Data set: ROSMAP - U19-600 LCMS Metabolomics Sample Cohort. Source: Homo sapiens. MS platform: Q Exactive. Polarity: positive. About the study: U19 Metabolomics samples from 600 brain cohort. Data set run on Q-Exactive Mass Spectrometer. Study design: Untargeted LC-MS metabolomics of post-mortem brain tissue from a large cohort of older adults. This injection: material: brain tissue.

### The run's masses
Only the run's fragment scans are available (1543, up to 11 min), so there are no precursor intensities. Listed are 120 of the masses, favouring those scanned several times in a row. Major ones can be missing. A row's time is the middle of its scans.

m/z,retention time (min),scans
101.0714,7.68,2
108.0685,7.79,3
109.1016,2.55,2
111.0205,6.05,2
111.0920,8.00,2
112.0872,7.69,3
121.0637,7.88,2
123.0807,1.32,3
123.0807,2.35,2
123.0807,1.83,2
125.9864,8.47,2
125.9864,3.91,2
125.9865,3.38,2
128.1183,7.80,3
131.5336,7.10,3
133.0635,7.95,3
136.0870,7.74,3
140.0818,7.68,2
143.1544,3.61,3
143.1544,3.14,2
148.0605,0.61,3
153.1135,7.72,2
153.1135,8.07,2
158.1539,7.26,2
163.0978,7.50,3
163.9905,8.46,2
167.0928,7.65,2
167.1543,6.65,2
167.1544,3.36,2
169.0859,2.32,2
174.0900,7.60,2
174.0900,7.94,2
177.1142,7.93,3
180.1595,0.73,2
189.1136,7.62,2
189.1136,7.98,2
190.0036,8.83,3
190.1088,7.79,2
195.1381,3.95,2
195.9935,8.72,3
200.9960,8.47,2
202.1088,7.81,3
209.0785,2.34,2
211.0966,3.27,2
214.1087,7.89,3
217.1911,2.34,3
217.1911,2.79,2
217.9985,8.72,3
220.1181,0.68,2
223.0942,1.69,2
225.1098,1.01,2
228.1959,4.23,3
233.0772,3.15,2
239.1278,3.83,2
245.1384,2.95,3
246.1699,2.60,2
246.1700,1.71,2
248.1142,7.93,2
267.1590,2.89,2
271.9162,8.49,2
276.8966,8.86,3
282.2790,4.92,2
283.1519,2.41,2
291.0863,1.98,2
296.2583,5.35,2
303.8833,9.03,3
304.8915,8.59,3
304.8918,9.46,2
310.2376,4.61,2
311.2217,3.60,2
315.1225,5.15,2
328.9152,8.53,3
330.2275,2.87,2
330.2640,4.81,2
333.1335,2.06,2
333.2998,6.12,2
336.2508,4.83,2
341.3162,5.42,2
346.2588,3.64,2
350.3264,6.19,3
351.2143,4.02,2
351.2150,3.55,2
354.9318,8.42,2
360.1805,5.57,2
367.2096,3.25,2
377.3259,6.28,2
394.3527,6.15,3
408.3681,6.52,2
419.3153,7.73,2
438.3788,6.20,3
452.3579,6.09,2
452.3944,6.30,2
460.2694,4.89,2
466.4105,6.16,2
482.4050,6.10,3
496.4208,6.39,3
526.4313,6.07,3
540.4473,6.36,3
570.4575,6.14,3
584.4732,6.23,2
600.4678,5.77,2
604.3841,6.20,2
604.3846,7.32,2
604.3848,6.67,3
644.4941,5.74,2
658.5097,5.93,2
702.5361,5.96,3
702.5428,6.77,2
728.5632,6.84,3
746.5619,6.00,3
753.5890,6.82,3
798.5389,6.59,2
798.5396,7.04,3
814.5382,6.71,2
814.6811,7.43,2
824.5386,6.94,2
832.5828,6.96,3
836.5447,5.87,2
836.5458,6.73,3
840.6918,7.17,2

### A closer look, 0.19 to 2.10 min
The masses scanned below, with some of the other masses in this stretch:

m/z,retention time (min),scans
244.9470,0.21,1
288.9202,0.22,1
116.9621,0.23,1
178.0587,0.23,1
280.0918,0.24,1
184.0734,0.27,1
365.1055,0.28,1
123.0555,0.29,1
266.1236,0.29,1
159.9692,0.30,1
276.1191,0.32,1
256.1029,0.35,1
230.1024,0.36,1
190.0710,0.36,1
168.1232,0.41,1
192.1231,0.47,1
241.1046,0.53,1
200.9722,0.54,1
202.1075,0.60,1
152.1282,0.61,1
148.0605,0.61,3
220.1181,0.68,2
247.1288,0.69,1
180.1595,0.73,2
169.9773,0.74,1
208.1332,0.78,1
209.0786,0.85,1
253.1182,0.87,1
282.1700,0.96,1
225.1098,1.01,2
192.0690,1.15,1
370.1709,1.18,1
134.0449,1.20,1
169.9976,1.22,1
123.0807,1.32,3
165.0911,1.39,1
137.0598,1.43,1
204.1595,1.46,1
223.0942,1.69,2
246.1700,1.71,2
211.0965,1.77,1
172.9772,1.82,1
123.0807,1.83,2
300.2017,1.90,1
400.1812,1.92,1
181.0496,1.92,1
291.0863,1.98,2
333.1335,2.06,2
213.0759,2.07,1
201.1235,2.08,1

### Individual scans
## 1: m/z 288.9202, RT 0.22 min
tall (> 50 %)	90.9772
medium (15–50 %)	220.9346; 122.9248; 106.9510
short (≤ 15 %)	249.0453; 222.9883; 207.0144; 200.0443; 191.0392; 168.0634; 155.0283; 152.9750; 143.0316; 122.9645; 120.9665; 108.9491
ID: Reads as inorganic or metal-containing ion.

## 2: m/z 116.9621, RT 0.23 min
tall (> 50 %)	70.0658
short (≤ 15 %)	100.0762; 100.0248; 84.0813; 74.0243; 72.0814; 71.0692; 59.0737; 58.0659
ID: Reads as inorganic or metal-containing ion. This scan alone may not settle the call.

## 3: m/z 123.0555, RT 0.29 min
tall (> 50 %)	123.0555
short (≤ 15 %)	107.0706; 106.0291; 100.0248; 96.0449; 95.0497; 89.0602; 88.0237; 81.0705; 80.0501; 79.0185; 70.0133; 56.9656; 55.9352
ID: Nicotinamide, NC(=O)c1cccnc1; C6H6N2O, [M+H]+. No standard was run. Class: Pyridines and derivatives.
Ranked candidates for C6H6N2O [M+H]+:
  Nicotinamide, NC(=O)c1cccnc1: 0.92
  not listed: 0.08
Peaks:
  m/z 79.0185 C5H3O+
  m/z 80.0501 C5H6N+
  m/z 96.0449 C5H6NO+
  m/z 106.0291 C6H4NO+
  m/z 123.0555 C6H7N2O+ (precursor)

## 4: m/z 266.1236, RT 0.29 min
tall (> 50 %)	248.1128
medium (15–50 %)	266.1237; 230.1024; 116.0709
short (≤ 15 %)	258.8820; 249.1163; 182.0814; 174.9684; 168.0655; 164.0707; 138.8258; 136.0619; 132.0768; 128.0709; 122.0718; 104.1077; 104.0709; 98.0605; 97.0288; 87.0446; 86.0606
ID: Ion C10H20NO7+, likely [M+H]+ of C10H19NO7; structure open. Class: Carboxylic acids and derivatives.
Ranked candidates for C10H19NO7 [M+H]+:
  1-[(3-carboxypropyl)amino]-1-deoxy-fructofuranose, O=C(O)CCCNCC1(O)OC(CO)C(O)C1O: 0.30
  O=C(O)CCCNCC1(O)OCC(O)C(O)C1O: 0.09
  O=C(O)CCCNC1C(O)OC(CO)C(O)C1O: 0.06
  O=C(O)CCCNCC(=O)C(O)C(O)C(O)CO: 0.04
  O=C(O)CCCNCC1OC(O)(CO)C(O)C1O: 0.03
  not listed: 0.48
Peaks:
  m/z 86.0606 C4H8NO+
  m/z 87.0446 C4H7O2+
  m/z 98.0605 C5H8NO+
  m/z 104.0709 C4H10NO2+
  m/z 116.0709 C5H10NO2+
  m/z 128.0709 C6H10NO2+
  m/z 182.0814 C9H12NO3+
  m/z 230.1024 C10H16NO5+
  m/z 248.1128 C10H18NO6+
  m/z 266.1237 C10H20NO7+ (precursor)

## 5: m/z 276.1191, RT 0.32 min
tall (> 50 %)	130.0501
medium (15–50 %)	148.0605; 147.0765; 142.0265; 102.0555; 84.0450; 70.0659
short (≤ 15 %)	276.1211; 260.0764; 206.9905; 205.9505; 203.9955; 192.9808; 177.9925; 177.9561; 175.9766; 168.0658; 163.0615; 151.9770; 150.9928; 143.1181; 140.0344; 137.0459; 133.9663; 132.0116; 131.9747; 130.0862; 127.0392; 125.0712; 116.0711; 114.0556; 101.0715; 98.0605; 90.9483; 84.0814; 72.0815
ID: Ion formula C10H18N3O6+; adduct and structure open. Class: Carboxylic acids and derivatives.
Peaks:
  m/z 70.0659 C4H8N+
  m/z 72.0815 C4H10N+
  m/z 84.0450 C4H6NO+
  m/z 84.0814 C5H10N+
  m/z 98.0605 C5H8NO+
  m/z 101.0715 C4H9N2O+
  m/z 102.0555 C4H8NO2+
  m/z 114.0556 C5H8NO2+
  m/z 116.0711 C5H10NO2+
  m/z 125.0712 C6H9N2O+
  m/z 127.0392 C6H7O3+
  m/z 130.0501 C5H8NO3+
  m/z 130.0862 C6H12NO2+
  m/z 140.0344 C6H6NO3+
  m/z 142.0265 C6H6O4+•
  m/z 143.1181 C7H15N2O+
  m/z 147.0765 C5H11N2O3+
  m/z 148.0605 C5H10NO4+
  m/z 163.0615 C6H11O5+
  m/z 168.0658 C8H10NO3+
  m/z 276.1211 C10H18N3O6+ (precursor)

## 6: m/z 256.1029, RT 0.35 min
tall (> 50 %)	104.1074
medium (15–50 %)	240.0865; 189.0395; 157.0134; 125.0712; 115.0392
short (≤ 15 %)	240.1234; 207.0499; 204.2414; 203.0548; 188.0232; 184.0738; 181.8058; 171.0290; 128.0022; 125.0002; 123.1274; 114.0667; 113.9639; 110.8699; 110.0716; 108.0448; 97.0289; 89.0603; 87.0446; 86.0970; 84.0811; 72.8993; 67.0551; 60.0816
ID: Ion formula C8H18NO8+; adduct and structure open.
Peaks:
  m/z 67.0551 C5H7+
  m/z 87.0446 C4H7O2+
  m/z 89.0603 C4H9O2+
  m/z 97.0289 C5H5O2+
  m/z 115.0392 C5H7O3+
  m/z 157.0134 C6H5O5+
  m/z 171.0290 C7H7O5+
  m/z 189.0395 C7H9O6+
  m/z 203.0548 C8H11O6+
  m/z 207.0499 C7H11O7+

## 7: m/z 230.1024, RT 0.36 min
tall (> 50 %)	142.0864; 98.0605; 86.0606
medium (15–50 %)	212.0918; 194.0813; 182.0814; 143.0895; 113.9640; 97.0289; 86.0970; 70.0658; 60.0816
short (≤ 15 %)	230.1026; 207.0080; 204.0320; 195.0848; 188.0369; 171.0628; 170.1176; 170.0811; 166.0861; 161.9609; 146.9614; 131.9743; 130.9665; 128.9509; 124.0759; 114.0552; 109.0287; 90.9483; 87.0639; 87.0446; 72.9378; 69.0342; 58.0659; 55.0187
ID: Elutes with scan 4, and the two masses fit one molecule, C10H19NO7, as [M+H]+ there and [M+H-2H2O]+ here. That would make the ion C10H16NO5+.
Peaks:
  m/z 55.0187 C3H3O+
  m/z 58.0659 C3H8N+
  m/z 60.0816 C3H10N+
  m/z 69.0342 C4H5O+
  m/z 70.0658 C4H8N+
  m/z 86.0606 C4H8NO+
  m/z 86.0970 C5H12N+
  m/z 87.0446 C4H7O2+
  m/z 97.0289 C5H5O2+
  m/z 98.0605 C5H8NO+
  m/z 109.0287 C6H5O2+
  m/z 114.0552 C5H8NO2+
  m/z 124.0759 C7H10NO+
  m/z 142.0864 C7H12NO2+
  m/z 170.0811 C8H12NO3+
  m/z 182.0814 C9H12NO3+
  m/z 194.0813 C10H12NO3+
  m/z 212.0918 C10H14NO4+
  m/z 230.1026 C10H16NO5+ (precursor)

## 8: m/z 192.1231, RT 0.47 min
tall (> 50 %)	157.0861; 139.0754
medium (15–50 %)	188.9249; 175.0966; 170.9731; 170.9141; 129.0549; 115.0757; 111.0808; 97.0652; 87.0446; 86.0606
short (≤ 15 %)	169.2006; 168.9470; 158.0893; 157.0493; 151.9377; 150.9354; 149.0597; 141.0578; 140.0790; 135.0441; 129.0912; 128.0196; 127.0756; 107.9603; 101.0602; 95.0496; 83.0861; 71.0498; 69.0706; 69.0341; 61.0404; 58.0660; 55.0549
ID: Ion formula C8H18NO4+; adduct and structure open.
Peaks:
  m/z 55.0549 C4H7+
  m/z 69.0341 C4H5O+
  m/z 69.0706 C5H9+
  m/z 71.0498 C4H7O+
  m/z 83.0861 C6H11+
  m/z 87.0446 C4H7O2+
  m/z 95.0496 C6H7O+
  m/z 97.0652 C6H9O+
  m/z 101.0602 C5H9O2+
  m/z 111.0808 C7H11O+
  m/z 115.0757 C6H11O2+
  m/z 127.0756 C7H11O2+
  m/z 129.0549 C6H9O3+
  m/z 129.0912 C7H13O2+
  m/z 139.0754 C8H11O2+
  m/z 157.0861 C8H13O3+
  m/z 175.0966 C8H15O4+

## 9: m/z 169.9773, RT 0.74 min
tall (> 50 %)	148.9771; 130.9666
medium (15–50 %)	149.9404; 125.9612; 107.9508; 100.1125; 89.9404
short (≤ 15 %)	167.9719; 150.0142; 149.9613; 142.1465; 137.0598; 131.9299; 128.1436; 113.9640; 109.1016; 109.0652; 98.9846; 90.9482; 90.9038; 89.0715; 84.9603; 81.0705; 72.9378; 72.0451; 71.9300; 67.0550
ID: Probably not a sample metabolite as such: iron adduct ion, FeC4H6N2O2+.

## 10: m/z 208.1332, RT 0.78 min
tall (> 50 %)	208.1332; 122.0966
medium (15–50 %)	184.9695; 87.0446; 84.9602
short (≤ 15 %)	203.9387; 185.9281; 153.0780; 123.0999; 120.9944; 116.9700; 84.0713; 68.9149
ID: Ion formula C12H18NO2+; adduct and structure open.
Ranked candidates for C12H18NO2 [M]+:
  4-(2,4,6-trimethylpyridin-1-ium-1-yl)butanoic acid, Cc1cc(C)[n+](CCCC(=O)O)c(C)c1: 0.44
  not listed: 0.56
Peaks:
  m/z 87.0446 C4H7O2+
  m/z 122.0966 C8H12N+
  m/z 208.1332 C12H18NO2+ (precursor)

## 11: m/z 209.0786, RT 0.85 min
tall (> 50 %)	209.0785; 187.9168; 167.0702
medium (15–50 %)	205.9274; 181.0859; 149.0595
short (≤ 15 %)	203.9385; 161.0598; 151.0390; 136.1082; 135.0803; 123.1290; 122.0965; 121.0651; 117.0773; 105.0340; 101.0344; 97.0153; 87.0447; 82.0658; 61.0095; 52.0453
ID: Ion C9H14NaO4+, likely [M+Na]+ of C9H14O4; structure open. This ion alone may not settle the call.
Peaks:
  m/z 87.0447 C4H7O2+
  m/z 105.0340 C7H5O+
  m/z 121.0651 C8H9O+
  m/z 135.0803 C9H11O+
  m/z 149.0595 C9H9O2+
  m/z 167.0702 C9H11O3+
  m/z 209.0785 C9H14NaO4+ (precursor)

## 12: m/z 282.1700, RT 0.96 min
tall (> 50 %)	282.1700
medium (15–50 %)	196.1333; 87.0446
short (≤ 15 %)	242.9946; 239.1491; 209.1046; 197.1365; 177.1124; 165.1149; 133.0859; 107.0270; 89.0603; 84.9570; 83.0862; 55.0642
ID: Ion formula C15H24NO4+; adduct and structure open.
Peaks:
  m/z 83.0862 C6H11+
  m/z 87.0446 C4H7O2+
  m/z 165.1149 C10H15NO+•
  m/z 196.1333 C11H18NO2+
  m/z 282.1700 C15H24NO4+ (precursor)

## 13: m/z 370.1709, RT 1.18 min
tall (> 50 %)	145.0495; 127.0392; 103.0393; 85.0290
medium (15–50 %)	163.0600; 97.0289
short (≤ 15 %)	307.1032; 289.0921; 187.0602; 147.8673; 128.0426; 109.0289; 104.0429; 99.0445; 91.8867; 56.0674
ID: Ion C14H28NO10+, likely [M+NH4]+ of C14H24O10; structure open. Class: Saccharolipids.
Ranked candidates for C14H24O10 [M+NH4]+:
  CCOC1OC(COC(=O)CC(C)(O)CC(=O)O)C(O)C(O)C1O: 0.23
  CCOC1OC(CO)C(OC(=O)CC(C)(O)CC(=O)O)C(O)C1O: 0.07
  not listed: 0.70
Peaks:
  m/z 85.0290 C4H5O2+
  m/z 97.0289 C5H5O2+
  m/z 99.0445 C5H7O2+
  m/z 103.0393 C4H7O3+
  m/z 109.0289 C6H5O2+
  m/z 127.0392 C6H7O3+
  m/z 145.0495 C6H9O4+
  m/z 163.0600 C6H11O5+
  m/z 187.0602 C8H11O5+
  m/z 289.0921 C12H17O8+
  m/z 307.1032 C12H19O9+

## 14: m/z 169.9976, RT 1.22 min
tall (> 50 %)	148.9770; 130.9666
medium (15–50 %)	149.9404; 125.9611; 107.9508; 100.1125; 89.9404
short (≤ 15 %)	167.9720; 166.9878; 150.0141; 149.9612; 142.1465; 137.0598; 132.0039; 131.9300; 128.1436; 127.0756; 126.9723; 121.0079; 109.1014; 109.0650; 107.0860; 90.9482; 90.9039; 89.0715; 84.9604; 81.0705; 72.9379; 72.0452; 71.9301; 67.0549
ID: Reads as inorganic or metal-containing ion. This scan alone may not settle the call.

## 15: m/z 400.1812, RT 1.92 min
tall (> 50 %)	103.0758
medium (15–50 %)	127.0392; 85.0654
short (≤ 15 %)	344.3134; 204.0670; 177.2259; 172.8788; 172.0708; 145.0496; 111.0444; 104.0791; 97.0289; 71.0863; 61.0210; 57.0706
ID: Tentative formulas, best first: C15H30NO11+ 0.62. If C15H30NO11+: fragment formulas: 204.0670 C11H10NO3+, 145.0496 C6H9O4+, 127.0392 C6H7O3+, 111.0444 C6H7O2+, 103.0758 C5H11O2+, 97.0289 C5H5O2+, 85.0654 C5H9O+, 71.0863 C5H11+, 57.0706 C4H9+. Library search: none.

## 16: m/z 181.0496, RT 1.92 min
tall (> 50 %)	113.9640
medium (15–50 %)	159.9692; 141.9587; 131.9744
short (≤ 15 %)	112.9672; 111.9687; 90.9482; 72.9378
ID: Tentative composition C9H9O4+. This spectrum alone may not be enough to confirm it. Much of the strong signal is not assigned to this ion.

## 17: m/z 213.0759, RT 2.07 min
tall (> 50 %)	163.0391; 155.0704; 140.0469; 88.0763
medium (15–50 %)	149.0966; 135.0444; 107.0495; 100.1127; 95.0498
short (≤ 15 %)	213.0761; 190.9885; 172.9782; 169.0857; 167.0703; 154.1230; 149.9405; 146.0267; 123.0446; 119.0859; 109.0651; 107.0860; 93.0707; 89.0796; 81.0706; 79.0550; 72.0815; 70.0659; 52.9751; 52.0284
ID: Ion C10H13O5+, likely [M+H]+ of C10H12O5; structure open.
Ranked candidates for C10H12O5 [M+H]+:
  Danielone, COc1cc(C(=O)CO)cc(OC)c1O: 0.52
  2-hydroxy-1-(3-hydroxy-2,4-dimethoxyphenyl)ethanone, COc1ccc(C(=O)CO)c(OC)c1O: 0.03
  not listed: 0.45
Peaks:
  m/z 79.0550 C6H7+
  m/z 81.0706 C6H9+
  m/z 93.0707 C7H9+
  m/z 95.0498 C6H7O+
  m/z 107.0495 C7H7O+
  m/z 107.0860 C8H11+
  m/z 109.0651 C7H9O+
  m/z 123.0446 C7H7O2+
  m/z 135.0444 C8H7O2+
  m/z 140.0469 C7H8O3+•
  m/z 155.0704 C8H11O3+
  m/z 163.0391 C9H7O3+
  m/z 167.0703 C9H11O3+
  m/z 169.0857 C9H13O3+
  m/z 213.0761 C10H13O5+ (precursor)

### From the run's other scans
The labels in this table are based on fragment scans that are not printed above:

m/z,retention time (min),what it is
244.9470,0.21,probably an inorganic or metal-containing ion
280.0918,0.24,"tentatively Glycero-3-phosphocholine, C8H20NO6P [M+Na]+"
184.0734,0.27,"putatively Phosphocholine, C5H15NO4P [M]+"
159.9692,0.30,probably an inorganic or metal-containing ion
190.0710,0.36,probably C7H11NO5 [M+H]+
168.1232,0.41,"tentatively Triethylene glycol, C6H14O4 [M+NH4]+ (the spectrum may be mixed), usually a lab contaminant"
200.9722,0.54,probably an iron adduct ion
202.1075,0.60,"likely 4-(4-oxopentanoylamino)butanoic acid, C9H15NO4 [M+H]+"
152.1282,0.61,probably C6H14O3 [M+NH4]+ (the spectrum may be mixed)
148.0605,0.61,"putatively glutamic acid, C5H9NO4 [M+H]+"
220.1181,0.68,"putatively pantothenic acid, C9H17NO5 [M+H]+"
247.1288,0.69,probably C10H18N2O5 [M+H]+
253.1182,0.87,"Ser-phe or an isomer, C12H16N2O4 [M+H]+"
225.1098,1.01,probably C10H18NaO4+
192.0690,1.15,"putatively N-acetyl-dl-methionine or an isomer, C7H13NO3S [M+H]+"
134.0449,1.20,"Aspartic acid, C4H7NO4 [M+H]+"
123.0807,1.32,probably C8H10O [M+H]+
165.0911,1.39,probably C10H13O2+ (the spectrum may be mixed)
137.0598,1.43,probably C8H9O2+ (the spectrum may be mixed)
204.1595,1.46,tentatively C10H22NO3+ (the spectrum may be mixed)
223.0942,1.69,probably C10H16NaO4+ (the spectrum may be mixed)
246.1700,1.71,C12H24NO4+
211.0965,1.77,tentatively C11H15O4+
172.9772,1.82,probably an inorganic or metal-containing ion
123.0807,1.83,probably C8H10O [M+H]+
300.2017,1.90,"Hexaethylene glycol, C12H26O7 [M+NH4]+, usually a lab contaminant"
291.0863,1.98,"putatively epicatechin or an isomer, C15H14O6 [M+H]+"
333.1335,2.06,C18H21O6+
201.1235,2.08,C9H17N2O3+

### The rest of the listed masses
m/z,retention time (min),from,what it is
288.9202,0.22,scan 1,probably an inorganic or metal-containing ion
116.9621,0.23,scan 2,probably an inorganic or metal-containing ion
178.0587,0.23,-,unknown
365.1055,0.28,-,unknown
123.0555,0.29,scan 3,"Nicotinamide, C6H6N2O [M+H]+"
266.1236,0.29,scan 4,probably C10H19NO7 [M+H]+
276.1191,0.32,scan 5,C10H18N3O6+
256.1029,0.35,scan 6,C8H18NO8+
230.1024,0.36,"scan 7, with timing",probably [M+H-2H2O]+ of the molecule that gives 266.1236 (C10H19NO7)
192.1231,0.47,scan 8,C8H18NO4+
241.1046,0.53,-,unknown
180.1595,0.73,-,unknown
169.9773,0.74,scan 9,probably an iron adduct ion
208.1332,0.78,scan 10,C12H18NO2+
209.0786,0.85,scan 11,probably C9H14O4 [M+Na]+
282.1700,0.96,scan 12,C15H24NO4+
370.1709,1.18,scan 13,probably C14H24O10 [M+NH4]+
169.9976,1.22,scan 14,probably an inorganic or metal-containing ion
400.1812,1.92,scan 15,unknown
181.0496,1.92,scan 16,tentatively C9H9O4+ (the spectrum may be mixed)
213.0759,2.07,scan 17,probably C10H12O5 [M+H]+

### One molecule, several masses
- At 0.29 min, 2 masses probably come from one molecule, C10H19NO7: 266.1236 [M+H]+ and 230.1024 [M+H-2H2O]+.